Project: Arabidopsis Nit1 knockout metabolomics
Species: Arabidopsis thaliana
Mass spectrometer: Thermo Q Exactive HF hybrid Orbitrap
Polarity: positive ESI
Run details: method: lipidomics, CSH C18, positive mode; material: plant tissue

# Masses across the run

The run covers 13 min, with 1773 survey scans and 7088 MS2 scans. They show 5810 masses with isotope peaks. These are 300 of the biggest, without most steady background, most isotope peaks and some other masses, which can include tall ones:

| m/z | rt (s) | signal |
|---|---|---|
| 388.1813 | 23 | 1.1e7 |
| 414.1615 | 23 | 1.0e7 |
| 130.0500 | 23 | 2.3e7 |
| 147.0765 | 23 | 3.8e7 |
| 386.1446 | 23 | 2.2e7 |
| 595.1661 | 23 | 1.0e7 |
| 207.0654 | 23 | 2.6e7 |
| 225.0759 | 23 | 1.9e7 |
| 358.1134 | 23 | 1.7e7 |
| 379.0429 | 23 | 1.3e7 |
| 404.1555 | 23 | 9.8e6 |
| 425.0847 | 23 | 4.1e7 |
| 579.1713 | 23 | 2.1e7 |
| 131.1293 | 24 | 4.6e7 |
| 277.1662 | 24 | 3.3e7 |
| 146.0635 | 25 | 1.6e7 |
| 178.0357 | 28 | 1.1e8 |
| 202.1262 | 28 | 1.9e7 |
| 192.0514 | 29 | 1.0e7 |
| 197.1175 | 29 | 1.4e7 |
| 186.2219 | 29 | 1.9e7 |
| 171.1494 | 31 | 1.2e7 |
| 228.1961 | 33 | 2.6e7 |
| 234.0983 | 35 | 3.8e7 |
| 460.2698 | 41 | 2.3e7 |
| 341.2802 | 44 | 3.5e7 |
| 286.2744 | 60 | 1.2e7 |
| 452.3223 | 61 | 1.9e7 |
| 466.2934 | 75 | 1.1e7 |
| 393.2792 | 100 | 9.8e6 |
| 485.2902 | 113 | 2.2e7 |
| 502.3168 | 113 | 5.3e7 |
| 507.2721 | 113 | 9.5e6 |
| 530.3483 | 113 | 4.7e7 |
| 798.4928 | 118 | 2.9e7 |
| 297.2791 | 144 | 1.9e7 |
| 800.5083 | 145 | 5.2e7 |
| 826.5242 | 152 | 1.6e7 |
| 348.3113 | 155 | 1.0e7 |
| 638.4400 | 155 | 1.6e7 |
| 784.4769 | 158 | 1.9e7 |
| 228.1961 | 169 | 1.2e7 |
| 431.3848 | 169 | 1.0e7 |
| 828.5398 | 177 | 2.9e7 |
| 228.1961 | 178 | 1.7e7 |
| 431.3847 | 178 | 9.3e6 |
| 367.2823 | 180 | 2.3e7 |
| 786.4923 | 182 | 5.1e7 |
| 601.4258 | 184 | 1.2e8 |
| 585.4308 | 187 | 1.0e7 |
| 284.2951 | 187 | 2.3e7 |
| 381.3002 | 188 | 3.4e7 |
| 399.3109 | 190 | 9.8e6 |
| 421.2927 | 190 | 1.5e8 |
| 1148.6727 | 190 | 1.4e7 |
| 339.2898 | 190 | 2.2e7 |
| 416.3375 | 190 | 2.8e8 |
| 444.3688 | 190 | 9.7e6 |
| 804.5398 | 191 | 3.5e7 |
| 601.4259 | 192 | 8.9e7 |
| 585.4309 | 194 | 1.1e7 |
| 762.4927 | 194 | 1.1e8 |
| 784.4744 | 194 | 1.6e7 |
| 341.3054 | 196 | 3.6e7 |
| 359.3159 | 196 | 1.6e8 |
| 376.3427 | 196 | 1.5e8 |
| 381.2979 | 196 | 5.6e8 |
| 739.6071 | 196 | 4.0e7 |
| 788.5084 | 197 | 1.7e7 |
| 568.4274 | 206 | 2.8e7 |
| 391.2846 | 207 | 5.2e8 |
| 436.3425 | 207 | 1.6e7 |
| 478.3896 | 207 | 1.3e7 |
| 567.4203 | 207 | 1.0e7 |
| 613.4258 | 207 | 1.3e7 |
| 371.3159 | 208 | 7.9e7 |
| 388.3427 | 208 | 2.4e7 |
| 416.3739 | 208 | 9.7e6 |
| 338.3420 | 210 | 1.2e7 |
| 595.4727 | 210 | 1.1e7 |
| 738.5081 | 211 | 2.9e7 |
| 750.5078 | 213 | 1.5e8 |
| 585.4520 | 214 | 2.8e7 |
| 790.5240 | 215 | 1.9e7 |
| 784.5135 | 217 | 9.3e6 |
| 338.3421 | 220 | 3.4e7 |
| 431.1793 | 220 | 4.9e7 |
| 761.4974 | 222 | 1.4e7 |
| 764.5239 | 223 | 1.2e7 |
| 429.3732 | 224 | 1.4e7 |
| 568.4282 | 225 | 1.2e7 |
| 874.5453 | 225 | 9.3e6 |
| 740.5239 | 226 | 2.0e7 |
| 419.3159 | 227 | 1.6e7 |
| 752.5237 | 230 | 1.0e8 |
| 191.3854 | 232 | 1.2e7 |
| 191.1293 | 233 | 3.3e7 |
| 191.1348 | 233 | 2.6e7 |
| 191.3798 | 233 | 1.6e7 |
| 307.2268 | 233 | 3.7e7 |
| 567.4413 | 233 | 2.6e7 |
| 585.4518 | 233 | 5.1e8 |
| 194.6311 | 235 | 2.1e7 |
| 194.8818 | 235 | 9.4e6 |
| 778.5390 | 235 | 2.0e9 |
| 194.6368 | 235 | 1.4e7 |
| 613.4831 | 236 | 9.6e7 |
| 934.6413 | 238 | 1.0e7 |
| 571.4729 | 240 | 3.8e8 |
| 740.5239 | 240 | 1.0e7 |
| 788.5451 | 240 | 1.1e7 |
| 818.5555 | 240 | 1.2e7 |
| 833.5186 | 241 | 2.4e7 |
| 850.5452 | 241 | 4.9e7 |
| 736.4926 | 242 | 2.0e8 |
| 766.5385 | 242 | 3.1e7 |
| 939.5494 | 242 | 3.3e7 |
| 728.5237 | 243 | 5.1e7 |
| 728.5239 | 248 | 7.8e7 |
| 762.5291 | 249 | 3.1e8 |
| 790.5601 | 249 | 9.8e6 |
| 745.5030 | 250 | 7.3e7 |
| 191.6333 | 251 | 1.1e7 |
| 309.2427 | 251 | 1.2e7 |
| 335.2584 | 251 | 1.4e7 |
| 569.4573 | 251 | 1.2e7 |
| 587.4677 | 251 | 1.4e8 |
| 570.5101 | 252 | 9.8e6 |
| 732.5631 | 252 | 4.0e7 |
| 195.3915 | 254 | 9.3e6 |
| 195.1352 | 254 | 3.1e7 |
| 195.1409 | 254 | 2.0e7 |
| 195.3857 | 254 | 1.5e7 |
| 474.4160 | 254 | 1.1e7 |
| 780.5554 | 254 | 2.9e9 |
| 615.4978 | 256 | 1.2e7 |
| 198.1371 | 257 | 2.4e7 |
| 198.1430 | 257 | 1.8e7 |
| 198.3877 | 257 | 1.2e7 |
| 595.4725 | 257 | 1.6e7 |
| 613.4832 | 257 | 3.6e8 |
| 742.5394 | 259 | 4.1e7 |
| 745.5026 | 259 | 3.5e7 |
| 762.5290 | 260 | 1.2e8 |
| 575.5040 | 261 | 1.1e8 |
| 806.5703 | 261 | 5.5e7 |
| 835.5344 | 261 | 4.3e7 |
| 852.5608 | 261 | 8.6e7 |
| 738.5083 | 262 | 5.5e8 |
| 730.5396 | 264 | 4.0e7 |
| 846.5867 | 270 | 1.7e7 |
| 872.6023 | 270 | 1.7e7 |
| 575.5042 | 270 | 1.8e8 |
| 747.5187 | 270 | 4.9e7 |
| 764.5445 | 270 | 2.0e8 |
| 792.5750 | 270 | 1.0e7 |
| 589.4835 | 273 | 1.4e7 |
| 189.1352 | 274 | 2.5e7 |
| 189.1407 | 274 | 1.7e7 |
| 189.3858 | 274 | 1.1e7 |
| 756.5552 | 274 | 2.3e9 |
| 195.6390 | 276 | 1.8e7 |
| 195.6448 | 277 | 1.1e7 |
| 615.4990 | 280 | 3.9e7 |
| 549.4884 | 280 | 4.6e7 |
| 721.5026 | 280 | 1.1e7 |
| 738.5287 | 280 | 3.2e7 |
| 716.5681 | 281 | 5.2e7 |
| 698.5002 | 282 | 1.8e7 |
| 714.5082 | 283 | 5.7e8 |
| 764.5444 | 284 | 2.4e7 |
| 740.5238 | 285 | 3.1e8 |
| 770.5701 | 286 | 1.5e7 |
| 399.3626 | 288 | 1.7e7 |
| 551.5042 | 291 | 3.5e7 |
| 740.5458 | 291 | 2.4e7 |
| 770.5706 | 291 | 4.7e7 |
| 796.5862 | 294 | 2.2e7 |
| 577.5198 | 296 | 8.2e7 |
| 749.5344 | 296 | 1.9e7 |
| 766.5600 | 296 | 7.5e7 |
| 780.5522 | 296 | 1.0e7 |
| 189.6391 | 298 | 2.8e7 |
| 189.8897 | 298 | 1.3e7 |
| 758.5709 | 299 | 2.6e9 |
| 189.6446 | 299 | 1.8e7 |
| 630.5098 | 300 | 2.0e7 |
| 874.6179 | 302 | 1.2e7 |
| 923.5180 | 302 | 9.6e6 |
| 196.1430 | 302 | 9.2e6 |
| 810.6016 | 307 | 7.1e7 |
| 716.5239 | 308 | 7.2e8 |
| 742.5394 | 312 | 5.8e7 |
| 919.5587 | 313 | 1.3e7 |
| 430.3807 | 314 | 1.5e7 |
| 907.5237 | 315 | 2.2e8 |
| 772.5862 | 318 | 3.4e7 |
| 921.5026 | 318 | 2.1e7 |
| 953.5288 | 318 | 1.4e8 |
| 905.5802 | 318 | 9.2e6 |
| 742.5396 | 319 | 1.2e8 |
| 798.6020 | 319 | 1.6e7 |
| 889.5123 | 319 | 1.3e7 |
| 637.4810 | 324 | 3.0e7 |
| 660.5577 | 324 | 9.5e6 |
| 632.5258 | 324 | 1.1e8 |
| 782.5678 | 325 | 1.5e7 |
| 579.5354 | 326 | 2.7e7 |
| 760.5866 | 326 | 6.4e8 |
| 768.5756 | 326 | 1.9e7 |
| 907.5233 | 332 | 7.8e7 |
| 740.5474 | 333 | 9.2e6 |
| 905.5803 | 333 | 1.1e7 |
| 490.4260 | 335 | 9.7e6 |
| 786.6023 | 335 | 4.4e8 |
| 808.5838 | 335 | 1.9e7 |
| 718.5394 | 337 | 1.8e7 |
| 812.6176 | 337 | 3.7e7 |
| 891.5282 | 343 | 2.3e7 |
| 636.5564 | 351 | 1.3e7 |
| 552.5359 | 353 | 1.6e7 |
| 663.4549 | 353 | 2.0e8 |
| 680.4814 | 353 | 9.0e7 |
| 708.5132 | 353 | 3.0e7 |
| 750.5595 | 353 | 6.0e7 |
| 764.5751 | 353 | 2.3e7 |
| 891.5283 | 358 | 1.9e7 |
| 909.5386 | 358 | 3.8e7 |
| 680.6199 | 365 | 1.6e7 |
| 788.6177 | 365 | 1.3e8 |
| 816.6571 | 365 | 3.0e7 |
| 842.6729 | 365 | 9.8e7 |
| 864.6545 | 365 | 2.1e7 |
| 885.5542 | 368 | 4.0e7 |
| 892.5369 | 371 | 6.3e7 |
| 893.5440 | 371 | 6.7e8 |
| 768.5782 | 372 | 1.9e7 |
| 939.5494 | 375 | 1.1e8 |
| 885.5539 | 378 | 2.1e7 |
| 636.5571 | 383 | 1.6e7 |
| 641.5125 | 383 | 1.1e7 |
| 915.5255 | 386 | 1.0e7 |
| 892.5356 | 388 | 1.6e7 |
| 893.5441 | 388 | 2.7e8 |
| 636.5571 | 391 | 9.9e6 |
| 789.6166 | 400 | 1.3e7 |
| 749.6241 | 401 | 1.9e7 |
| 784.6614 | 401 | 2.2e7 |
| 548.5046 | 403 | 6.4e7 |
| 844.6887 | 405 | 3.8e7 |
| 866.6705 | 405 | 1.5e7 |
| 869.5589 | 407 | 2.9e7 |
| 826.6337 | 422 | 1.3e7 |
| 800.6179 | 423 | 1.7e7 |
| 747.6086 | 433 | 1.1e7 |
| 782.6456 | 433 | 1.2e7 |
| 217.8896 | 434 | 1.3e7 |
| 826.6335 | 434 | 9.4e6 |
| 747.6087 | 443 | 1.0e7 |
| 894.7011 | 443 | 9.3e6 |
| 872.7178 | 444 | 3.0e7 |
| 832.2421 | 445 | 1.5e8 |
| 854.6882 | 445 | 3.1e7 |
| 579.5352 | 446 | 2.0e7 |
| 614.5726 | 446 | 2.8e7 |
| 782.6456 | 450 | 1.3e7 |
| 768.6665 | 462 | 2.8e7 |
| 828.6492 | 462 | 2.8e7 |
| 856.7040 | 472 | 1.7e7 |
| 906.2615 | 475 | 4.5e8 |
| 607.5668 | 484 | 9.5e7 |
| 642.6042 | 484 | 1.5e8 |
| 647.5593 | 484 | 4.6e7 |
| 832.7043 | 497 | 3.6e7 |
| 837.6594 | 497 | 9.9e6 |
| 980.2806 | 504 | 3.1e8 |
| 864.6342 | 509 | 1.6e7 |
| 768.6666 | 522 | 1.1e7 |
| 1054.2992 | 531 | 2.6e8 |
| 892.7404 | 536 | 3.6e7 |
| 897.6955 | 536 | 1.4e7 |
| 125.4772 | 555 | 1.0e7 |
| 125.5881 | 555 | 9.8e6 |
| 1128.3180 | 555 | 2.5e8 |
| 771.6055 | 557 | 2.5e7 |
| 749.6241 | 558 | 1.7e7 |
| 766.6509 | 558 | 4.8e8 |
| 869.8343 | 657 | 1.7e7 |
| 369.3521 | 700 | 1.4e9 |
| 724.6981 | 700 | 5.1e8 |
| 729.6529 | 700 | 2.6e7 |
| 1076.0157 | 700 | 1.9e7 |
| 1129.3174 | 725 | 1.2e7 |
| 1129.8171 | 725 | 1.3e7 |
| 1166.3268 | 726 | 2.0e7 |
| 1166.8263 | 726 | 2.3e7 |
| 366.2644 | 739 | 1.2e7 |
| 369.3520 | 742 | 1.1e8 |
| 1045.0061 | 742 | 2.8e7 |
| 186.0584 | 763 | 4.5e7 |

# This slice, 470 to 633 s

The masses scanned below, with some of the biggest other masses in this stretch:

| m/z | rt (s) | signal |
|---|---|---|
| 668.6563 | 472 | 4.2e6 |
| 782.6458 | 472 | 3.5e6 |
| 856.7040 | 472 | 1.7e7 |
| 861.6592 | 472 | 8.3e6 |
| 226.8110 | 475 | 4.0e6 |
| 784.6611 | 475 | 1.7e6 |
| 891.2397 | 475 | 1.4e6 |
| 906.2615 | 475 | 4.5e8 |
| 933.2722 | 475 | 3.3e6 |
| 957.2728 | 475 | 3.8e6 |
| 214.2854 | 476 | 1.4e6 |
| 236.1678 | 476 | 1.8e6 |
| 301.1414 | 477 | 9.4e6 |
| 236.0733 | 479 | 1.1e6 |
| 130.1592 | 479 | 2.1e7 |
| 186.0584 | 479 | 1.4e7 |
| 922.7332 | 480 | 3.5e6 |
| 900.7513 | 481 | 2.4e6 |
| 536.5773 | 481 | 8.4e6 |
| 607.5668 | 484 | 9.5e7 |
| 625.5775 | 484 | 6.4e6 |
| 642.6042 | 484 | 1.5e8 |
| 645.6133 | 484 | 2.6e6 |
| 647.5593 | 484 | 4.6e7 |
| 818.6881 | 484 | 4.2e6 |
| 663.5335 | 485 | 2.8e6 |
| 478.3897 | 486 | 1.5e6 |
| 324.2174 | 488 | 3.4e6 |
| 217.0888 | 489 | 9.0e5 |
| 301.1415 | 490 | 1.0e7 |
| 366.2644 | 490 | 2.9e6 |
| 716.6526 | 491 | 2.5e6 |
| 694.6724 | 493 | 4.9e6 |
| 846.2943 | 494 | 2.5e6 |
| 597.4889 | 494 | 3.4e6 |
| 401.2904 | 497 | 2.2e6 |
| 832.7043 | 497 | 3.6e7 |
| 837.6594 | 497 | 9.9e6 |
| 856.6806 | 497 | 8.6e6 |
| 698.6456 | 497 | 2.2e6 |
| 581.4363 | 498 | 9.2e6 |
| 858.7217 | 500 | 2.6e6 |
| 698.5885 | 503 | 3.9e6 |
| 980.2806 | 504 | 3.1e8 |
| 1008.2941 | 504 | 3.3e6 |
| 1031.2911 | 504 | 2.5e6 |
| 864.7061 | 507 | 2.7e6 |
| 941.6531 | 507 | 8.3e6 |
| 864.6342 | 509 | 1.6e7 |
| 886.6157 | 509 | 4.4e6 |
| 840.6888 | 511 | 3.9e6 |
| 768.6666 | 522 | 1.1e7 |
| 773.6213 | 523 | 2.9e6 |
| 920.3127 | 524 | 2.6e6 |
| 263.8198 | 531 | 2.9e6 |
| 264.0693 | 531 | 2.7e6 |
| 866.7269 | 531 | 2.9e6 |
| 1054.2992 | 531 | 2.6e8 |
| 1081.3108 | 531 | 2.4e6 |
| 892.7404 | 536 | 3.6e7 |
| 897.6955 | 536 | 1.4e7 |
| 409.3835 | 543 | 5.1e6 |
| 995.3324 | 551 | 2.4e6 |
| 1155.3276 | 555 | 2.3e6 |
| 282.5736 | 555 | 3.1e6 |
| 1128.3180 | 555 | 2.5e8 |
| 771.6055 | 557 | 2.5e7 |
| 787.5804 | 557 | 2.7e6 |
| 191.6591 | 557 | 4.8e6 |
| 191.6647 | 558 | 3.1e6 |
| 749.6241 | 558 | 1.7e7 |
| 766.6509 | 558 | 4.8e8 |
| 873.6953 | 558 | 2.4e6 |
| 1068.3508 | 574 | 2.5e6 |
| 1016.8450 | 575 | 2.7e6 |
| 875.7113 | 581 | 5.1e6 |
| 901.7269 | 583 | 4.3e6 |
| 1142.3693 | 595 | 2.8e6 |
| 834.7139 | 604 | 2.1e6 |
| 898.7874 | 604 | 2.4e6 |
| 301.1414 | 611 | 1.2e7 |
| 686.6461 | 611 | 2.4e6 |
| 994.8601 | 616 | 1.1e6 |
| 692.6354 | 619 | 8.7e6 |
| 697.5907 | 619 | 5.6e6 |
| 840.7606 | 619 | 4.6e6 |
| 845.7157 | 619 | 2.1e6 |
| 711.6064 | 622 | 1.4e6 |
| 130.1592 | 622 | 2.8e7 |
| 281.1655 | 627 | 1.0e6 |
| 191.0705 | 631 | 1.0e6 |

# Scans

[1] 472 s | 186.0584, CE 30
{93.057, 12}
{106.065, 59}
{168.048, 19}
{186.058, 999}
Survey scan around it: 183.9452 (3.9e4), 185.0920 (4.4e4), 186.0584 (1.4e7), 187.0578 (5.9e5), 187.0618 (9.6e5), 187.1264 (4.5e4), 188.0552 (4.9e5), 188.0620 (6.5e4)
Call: Precursor loses H2O to 168.048. Ion formula probably C8H12NO2S+. This spectrum alone may not be enough to confirm it. Confidence 0.77.

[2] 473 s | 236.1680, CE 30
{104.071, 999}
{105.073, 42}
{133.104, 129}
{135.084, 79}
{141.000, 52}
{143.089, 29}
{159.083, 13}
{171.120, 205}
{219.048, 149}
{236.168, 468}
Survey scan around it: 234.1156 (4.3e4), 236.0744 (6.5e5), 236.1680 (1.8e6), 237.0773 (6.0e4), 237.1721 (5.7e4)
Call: Low-mass fragments fit 104.071 C4H10NO2+. Candidate ion formulas, none certain: C11H26NO2S+, score 0.86. The first would be C11H25NO2S as [M+H]+.

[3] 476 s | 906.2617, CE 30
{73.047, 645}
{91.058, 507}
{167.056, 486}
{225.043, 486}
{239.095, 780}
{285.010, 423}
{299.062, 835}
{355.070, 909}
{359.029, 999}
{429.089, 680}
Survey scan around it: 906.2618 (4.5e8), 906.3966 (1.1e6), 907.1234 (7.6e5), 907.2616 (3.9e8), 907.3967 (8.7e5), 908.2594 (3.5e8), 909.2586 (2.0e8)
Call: Reads as siloxane background ion. Confidence 0.95.

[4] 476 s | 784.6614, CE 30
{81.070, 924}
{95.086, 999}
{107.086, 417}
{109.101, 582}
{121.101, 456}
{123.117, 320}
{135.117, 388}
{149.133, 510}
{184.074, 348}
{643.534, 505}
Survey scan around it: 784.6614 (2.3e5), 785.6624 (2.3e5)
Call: Low-mass fragments fit 149.133 C11H17+, 121.101 C9H13+, 109.101 C8H13+, 95.086 C7H11+, 81.070 C6H9+.

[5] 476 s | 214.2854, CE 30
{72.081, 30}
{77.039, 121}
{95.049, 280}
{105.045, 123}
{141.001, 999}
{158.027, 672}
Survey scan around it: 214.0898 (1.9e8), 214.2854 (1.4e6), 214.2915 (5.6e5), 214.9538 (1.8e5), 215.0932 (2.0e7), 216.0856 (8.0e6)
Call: Unassigned. The spectrum may be mixed.

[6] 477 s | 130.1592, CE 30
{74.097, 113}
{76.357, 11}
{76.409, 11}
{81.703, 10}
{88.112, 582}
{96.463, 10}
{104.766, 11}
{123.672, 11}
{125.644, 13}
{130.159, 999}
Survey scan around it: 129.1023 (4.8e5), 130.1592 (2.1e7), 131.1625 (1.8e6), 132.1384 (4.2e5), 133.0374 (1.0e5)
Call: Precursor loses C3H6 to 88.112, C4H8 to 74.097. The ion is C8H20N+. Confidence 1.00. Likely class: Organonitrogen compounds.

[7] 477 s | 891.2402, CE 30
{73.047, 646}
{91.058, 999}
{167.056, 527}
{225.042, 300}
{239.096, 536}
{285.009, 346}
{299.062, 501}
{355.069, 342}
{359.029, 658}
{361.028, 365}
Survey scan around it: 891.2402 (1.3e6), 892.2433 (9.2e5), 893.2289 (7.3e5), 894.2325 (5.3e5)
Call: Reads as siloxane background ion. Confidence 0.95.

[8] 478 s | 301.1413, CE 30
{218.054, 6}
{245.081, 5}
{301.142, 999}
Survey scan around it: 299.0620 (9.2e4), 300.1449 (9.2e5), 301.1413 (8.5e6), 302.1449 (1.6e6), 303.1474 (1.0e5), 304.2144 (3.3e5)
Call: Ion formula probably C16H22NaO4+. A better scan would help confirm this.

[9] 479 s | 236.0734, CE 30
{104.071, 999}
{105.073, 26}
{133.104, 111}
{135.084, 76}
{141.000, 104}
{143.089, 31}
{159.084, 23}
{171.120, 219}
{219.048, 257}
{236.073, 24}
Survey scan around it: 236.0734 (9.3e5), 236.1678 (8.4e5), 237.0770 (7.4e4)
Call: Precursor loses NH3 to 219.048. Low-mass fragments fit 104.071 C4H10NO2+.

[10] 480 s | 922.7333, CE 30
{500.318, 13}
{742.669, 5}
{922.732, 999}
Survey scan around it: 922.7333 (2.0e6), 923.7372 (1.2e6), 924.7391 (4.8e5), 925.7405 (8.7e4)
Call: Precursor loses C6H12O6 to 742.669. Ion formula probably C52H101NNaO10+.

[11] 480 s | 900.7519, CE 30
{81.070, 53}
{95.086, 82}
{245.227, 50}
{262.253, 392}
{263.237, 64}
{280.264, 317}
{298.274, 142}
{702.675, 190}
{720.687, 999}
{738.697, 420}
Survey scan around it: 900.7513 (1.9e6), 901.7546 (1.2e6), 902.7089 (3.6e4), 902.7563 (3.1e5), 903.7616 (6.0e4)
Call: Precursor loses C6H10O5 to 738.697, C6H12O6 to 720.687. Tentatively the lipid HexCer 46:1;O4 (C52H101NO10, [M+H]+). Confidence 0.69.

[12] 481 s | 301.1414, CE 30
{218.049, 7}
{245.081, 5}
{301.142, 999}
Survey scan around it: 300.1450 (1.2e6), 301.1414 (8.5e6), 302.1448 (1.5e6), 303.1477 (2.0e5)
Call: Ion formula probably C16H22NaO4+. A better scan would help confirm this.

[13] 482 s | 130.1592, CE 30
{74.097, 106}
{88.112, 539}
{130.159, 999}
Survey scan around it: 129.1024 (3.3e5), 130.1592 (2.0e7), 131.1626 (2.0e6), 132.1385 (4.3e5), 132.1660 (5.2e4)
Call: Precursor loses C3H6 to 88.112, C4H8 to 74.097. The ion is C8H20N+. Confidence 1.00. Likely class: Organonitrogen compounds.

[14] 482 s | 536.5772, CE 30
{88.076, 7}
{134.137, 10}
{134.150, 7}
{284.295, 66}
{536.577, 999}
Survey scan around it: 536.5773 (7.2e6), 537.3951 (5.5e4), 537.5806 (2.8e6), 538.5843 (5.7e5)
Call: Ion formula probably C36H74NO+. Confidence 0.83. Likely class: Fatty Acyls.

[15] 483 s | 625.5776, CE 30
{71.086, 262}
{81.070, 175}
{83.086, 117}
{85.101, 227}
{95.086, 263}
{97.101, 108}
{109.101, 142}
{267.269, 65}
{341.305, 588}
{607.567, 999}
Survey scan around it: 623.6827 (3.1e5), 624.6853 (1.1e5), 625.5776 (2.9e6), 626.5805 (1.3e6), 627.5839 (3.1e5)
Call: [M+H]+ of C39H76O5. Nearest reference: DG 18:0_18:0; the fit is partial. Compound class: diacylglycerol.

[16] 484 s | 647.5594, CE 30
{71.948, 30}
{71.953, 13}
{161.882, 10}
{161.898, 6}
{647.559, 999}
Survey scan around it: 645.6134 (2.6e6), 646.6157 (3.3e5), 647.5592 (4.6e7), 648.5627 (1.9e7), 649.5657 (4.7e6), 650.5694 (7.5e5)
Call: Comes out with scan 15, and the two masses fit one molecule, C39H76O5, as [M+H]+ there and [M+Na]+ here. The ion is then C39H76NaO5+.

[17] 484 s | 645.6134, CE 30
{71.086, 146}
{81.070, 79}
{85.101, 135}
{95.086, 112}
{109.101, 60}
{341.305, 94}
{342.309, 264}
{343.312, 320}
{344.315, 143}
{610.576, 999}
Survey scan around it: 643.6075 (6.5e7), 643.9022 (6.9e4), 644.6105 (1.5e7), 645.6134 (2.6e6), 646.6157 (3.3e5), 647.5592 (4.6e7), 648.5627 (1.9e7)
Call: Precursor loses H2O + NH3 to 610.576. Low-mass fragments fit 109.101 C8H13+, 95.086 C7H11+, 85.101 C6H13+, 81.070 C6H9+, 71.086 C5H11+. Candidate ion formulas, none certain: C38H81N2O5+, score 0.21.

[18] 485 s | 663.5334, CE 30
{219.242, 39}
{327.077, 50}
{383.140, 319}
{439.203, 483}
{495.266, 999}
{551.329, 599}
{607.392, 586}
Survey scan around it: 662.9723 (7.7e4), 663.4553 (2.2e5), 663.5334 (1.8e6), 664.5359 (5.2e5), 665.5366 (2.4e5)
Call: Comes out with scan 15, and the two masses fit one molecule, C39H76O5, as [M+H]+ there and [M+K]+ here. So this ion is probably C39H76KO5+.

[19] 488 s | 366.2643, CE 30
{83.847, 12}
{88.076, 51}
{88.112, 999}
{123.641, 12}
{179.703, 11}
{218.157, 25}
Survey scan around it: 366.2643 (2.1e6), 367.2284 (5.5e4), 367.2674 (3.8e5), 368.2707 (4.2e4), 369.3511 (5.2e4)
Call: Ion formula probably C21H36NO4+. Confidence 0.59.

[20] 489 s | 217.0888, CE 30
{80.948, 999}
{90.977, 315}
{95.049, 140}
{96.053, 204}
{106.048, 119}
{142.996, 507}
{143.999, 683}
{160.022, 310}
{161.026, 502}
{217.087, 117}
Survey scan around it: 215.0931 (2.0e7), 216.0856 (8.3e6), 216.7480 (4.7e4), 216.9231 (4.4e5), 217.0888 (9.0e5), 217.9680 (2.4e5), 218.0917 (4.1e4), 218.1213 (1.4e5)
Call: Precursor loses C4H8 to 161.026. Low-mass fragments fit 95.049 C6H7O+.

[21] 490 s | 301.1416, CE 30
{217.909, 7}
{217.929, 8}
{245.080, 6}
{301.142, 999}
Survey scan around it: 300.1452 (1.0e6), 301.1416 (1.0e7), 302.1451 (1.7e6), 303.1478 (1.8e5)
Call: Precursor loses C4H8 to 245.080. Ion formula probably C16H22NaO4+. A better scan would help confirm this.

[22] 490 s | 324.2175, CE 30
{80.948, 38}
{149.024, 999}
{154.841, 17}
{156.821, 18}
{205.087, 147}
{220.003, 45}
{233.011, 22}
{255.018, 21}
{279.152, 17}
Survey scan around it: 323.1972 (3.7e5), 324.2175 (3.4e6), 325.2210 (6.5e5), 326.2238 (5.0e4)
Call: The ion is C18H30NO4+. Confidence 0.97. Likely class: Benzene and substituted derivatives. A better scan would help confirm this.

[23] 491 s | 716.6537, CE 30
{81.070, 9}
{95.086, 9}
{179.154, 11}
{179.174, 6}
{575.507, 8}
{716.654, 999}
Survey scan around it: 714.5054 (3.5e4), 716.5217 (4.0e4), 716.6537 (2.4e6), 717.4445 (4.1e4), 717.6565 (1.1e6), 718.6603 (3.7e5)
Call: The ion is C44H87NNaO4+. Another ion of the same compound would help confirm this.

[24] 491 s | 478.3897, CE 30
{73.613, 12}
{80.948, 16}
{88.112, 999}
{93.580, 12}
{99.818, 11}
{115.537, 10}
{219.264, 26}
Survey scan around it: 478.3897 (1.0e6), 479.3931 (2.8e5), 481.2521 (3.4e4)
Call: The ion is C29H52NO4+. Confidence 0.90. Likely class: Steroids and steroid derivatives.

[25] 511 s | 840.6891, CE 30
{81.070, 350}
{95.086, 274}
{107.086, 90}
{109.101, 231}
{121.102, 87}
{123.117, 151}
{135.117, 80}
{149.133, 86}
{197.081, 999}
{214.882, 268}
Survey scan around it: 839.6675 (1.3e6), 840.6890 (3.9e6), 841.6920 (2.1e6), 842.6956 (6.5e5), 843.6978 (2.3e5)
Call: Low-mass fragments fit 123.117 C9H15+, 109.101 C8H13+, 107.086 C8H11+, 95.086 C7H11+, 81.070 C6H9+.

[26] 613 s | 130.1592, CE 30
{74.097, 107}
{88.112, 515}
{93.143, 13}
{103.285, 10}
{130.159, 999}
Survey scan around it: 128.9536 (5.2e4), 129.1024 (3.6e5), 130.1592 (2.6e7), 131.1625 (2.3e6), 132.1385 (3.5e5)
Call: Precursor loses C3H6 to 88.112, C4H8 to 74.097. The ion is C8H20N+. Confidence 1.00.

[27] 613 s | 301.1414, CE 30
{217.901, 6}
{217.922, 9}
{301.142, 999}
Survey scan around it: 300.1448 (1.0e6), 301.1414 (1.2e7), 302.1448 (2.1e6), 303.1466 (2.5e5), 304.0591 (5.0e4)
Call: The ion is C16H22NaO4+. A better scan would help confirm this.

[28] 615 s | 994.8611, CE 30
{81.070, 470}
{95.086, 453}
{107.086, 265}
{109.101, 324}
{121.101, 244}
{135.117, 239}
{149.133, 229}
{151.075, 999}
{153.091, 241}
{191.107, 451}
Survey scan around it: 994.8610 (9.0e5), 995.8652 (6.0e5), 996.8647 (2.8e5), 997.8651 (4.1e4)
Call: Low-mass fragments fit 151.075 C9H11O2+, 109.101 C8H13+, 107.086 C8H11+, 95.086 C7H11+, 81.070 C6H9+.

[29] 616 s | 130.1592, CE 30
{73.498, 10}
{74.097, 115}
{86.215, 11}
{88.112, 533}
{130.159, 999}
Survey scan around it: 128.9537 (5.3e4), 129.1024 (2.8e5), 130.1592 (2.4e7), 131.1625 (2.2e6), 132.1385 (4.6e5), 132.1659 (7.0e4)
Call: Precursor loses C3H6 to 88.112, C4H8 to 74.097. The ion is C8H20N+. Confidence 1.00. Likely class: Organonitrogen compounds.

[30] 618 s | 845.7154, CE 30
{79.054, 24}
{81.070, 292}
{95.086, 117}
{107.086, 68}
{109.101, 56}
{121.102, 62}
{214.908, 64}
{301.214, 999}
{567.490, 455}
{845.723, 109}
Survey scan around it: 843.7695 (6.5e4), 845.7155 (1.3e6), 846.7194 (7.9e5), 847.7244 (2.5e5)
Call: Ion formula probably C58H94NaO2+. Another ion of the same compound would help confirm this. Confidence 0.70.

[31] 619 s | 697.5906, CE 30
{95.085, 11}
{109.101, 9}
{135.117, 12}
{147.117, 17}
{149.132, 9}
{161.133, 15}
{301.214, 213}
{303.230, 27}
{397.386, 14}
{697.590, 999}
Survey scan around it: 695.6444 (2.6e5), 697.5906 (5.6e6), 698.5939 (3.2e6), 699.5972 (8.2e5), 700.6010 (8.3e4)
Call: C47H78NaO2+; most likely C47H78O2 as [M+Na]+. No structure assigned. Confidence 0.77. Likely class: Steroids and steroid derivatives.

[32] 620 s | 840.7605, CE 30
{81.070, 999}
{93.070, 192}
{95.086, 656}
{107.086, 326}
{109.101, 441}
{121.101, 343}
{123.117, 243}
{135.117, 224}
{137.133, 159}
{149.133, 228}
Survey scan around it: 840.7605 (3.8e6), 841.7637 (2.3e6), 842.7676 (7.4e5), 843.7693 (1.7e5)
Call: C58H98NO2+; most likely C58H94O2 as [M+NH4]+. No structure assigned. Confidence 0.72.

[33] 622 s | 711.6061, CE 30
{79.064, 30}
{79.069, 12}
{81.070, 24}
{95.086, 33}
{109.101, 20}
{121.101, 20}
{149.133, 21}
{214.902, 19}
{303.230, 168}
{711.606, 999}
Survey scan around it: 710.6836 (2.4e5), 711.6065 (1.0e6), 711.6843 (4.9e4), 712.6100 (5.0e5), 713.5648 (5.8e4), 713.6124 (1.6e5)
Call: C48H80NaO2+; most likely C48H80O2 as [M+Na]+. No structure assigned. Confidence 0.86. Likely class: Steroids and steroid derivatives. Another ion of the same compound would help confirm this.

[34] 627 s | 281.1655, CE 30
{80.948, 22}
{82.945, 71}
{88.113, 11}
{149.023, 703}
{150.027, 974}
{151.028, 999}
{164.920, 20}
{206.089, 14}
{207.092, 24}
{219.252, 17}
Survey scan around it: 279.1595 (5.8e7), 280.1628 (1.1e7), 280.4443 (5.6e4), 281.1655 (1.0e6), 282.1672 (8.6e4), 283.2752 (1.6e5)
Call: Ion formula probably C16H23O4+. The selected precursor is its M+2 isotope peak.

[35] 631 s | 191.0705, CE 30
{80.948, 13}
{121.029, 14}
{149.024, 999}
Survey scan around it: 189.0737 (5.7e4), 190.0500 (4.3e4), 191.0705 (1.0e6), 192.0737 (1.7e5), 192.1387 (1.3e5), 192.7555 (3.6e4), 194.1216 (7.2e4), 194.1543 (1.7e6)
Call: Precursor loses C3H6 to 149.024. The ion is C11H11O3+. Confidence 0.99.
Candidates for C11H12O4 [M+H-H2O]+, with the chance of each:
  0.40 2-propoxycarbonylbenzoic acid, CCCOC(=O)c1ccccc1C(=O)O
  0.60 not listed

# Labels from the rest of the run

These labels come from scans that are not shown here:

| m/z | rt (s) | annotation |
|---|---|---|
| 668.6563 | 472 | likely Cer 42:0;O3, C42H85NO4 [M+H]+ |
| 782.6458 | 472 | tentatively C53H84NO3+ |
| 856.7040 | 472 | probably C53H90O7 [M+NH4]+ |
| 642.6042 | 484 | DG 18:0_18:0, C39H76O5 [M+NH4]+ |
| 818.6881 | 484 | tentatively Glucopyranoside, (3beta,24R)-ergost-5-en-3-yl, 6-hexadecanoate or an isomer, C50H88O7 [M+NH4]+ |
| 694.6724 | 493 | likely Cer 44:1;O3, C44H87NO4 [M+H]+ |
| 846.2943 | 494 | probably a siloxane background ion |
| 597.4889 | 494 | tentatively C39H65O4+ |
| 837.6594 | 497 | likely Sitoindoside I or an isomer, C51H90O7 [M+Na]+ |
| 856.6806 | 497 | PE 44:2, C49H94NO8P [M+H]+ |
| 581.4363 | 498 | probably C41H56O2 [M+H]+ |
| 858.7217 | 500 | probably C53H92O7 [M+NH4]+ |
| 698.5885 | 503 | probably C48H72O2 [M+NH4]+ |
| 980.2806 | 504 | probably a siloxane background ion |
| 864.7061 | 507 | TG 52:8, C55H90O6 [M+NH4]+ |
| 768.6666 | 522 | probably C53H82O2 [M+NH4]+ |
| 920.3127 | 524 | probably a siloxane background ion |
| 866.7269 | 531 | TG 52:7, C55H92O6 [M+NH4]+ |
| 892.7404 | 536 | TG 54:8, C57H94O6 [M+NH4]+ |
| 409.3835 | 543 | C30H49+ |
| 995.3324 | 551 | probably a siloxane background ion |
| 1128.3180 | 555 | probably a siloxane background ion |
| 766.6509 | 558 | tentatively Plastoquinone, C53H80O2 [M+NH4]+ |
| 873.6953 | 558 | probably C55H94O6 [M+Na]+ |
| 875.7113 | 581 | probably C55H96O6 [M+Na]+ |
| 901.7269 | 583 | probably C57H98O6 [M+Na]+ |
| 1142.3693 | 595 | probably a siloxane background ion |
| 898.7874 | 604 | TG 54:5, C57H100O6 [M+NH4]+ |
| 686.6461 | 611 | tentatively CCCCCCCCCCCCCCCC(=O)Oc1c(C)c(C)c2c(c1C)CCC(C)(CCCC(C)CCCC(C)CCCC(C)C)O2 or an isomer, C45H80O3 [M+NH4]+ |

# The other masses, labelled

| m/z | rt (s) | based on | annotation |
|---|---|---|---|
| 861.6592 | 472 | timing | probably [M+Na]+ of the molecule that gives 856.7040 (C53H90O7) |
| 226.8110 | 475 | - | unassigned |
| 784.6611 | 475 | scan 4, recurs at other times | unassigned (perhaps background, or a peak's tail) |
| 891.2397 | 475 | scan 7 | probably a siloxane background ion |
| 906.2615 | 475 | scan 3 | probably a siloxane background ion |
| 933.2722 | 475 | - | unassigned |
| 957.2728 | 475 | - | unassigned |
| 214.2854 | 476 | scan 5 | unassigned |
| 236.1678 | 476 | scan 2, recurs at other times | unassigned (perhaps background, or a peak's tail) |
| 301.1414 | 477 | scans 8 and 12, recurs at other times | tentatively C16H22NaO4+ (perhaps background, or a peak's tail) |
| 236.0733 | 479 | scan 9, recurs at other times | unassigned (perhaps background, or a peak's tail) |
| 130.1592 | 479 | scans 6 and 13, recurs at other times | C8H20N+ (perhaps background, or a peak's tail) |
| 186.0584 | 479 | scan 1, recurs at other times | tentatively C8H12NO2S+ (perhaps background, or a peak's tail) |
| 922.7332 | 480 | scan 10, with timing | probably [M+Na]+ of the molecule that gives 900.7513 (tentatively HexCer 46:1;O4) |
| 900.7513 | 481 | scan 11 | tentatively HexCer 46:1;O4, C52H101NO10 [M+H]+ |
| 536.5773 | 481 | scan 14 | tentatively C36H74NO+ |
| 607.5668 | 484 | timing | probably [M+H-H2O]+ of the molecule that gives 642.6042 (DG 18:0_18:0) |
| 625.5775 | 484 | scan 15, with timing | probably [M+H]+ of the molecule that gives 642.6042 (DG 18:0_18:0) |
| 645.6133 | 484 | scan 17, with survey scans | probably an isotope peak of 642.6042 |
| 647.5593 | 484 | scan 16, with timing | probably [M+Na]+ of the molecule that gives 642.6042 (DG 18:0_18:0) |
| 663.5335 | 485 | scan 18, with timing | probably [M+K]+ of the molecule that gives 642.6042 (DG 18:0_18:0) |
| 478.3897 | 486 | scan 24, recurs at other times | C29H52NO4+ (perhaps background, or a peak's tail) |
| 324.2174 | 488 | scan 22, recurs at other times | probably C18H30NO4+ (perhaps background, or a peak's tail) |
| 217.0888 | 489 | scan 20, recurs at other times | unassigned (perhaps background, or a peak's tail) |
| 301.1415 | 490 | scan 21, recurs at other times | tentatively C16H22NaO4+ (perhaps background, or a peak's tail) |
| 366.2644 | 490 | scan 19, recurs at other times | tentatively C21H36NO4+ (perhaps background, or a peak's tail) |
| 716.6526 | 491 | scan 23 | probably C44H87NNaO4+ |
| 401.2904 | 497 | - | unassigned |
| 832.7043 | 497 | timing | probably [M+NH4]+ of the molecule that gives 837.6594 (likely Sitoindoside I or an isomer) |
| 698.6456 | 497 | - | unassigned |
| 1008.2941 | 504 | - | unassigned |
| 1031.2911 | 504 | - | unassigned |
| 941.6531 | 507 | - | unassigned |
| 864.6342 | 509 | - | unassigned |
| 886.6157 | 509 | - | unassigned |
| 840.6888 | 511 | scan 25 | unassigned |
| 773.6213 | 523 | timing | probably [M+Na]+ of the molecule that gives 768.6666 (C53H82O2) |
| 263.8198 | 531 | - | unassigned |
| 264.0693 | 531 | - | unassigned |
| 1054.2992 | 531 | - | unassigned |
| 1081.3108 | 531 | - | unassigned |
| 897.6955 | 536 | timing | probably [M+Na]+ of the molecule that gives 892.7404 (TG 54:8) |
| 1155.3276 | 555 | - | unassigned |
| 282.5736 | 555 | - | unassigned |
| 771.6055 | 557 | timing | probably [M+Na]+ of the molecule that gives 766.6509 (tentatively Plastoquinone) |
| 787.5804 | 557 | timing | probably [M+K]+ of the molecule that gives 766.6509 (tentatively Plastoquinone) |
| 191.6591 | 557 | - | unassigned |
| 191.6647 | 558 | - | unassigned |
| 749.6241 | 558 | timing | probably [M+H]+ of the molecule that gives 766.6509 (tentatively Plastoquinone) |
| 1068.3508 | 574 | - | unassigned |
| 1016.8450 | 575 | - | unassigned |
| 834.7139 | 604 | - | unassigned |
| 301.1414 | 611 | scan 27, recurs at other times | probably C16H22NaO4+ (perhaps background, or a peak's tail) |
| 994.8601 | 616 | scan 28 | unassigned |
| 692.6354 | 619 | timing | probably [M+NH4]+ of the molecule that gives 697.5907 (C47H78O2) |
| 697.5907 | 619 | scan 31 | probably C47H78O2 [M+Na]+ |
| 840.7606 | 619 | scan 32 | probably C58H94O2 [M+NH4]+ |
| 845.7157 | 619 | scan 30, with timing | probably [M+Na]+ of the molecule that gives 840.7606 (C58H94O2) |
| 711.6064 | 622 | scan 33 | probably C48H80O2 [M+Na]+ |
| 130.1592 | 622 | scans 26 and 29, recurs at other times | C8H20N+ (perhaps background, or a peak's tail) |
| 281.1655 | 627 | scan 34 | perhaps an isotope peak of C16H23O4+ |
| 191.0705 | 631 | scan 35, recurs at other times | C11H11O3+ (perhaps background, or a peak's tail) |

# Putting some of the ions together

- At 472 s, 2 masses probably come from one molecule, C53H90O7: 856.7040 [M+NH4]+ and 861.6592 [M+Na]+.
- At 481 s, 2 masses probably come from one molecule, tentatively HexCer 46:1;O4 (C52H101NO10): 900.7513 [M+H]+ and 922.7332 [M+Na]+.
- At 484 s, 5 masses probably come from one molecule, DG 18:0_18:0 (C39H76O5): 642.6042 [M+NH4]+, 625.5775 [M+H]+, 647.5593 [M+Na]+, 663.5335 [M+K]+ and 607.5668 [M+H-H2O]+.
- At 497 s, 2 masses probably come from one molecule, likely Sitoindoside I or an isomer (C51H90O7): 837.6594 [M+Na]+ and 832.7043 [M+NH4]+.
- At 522 s, 2 masses probably come from one molecule, C53H82O2: 768.6666 [M+NH4]+ and 773.6213 [M+Na]+.
- At 536 s, 2 masses probably come from one molecule, TG 54:8 (C57H94O6): 892.7404 [M+NH4]+ and 897.6955 [M+Na]+.
- At 558 s, 4 masses probably come from one molecule, tentatively Plastoquinone (C53H80O2): 766.6509 [M+NH4]+, 749.6241 [M+H]+, 771.6055 [M+Na]+ and 787.5804 [M+K]+.
- At 619 s, 2 masses probably come from one molecule, C47H78O2: 697.5907 [M+Na]+ and 692.6354 [M+NH4]+.
- At 619 s, 2 masses probably come from one molecule, C58H94O2: 840.7606 [M+NH4]+ and 845.7157 [M+Na]+.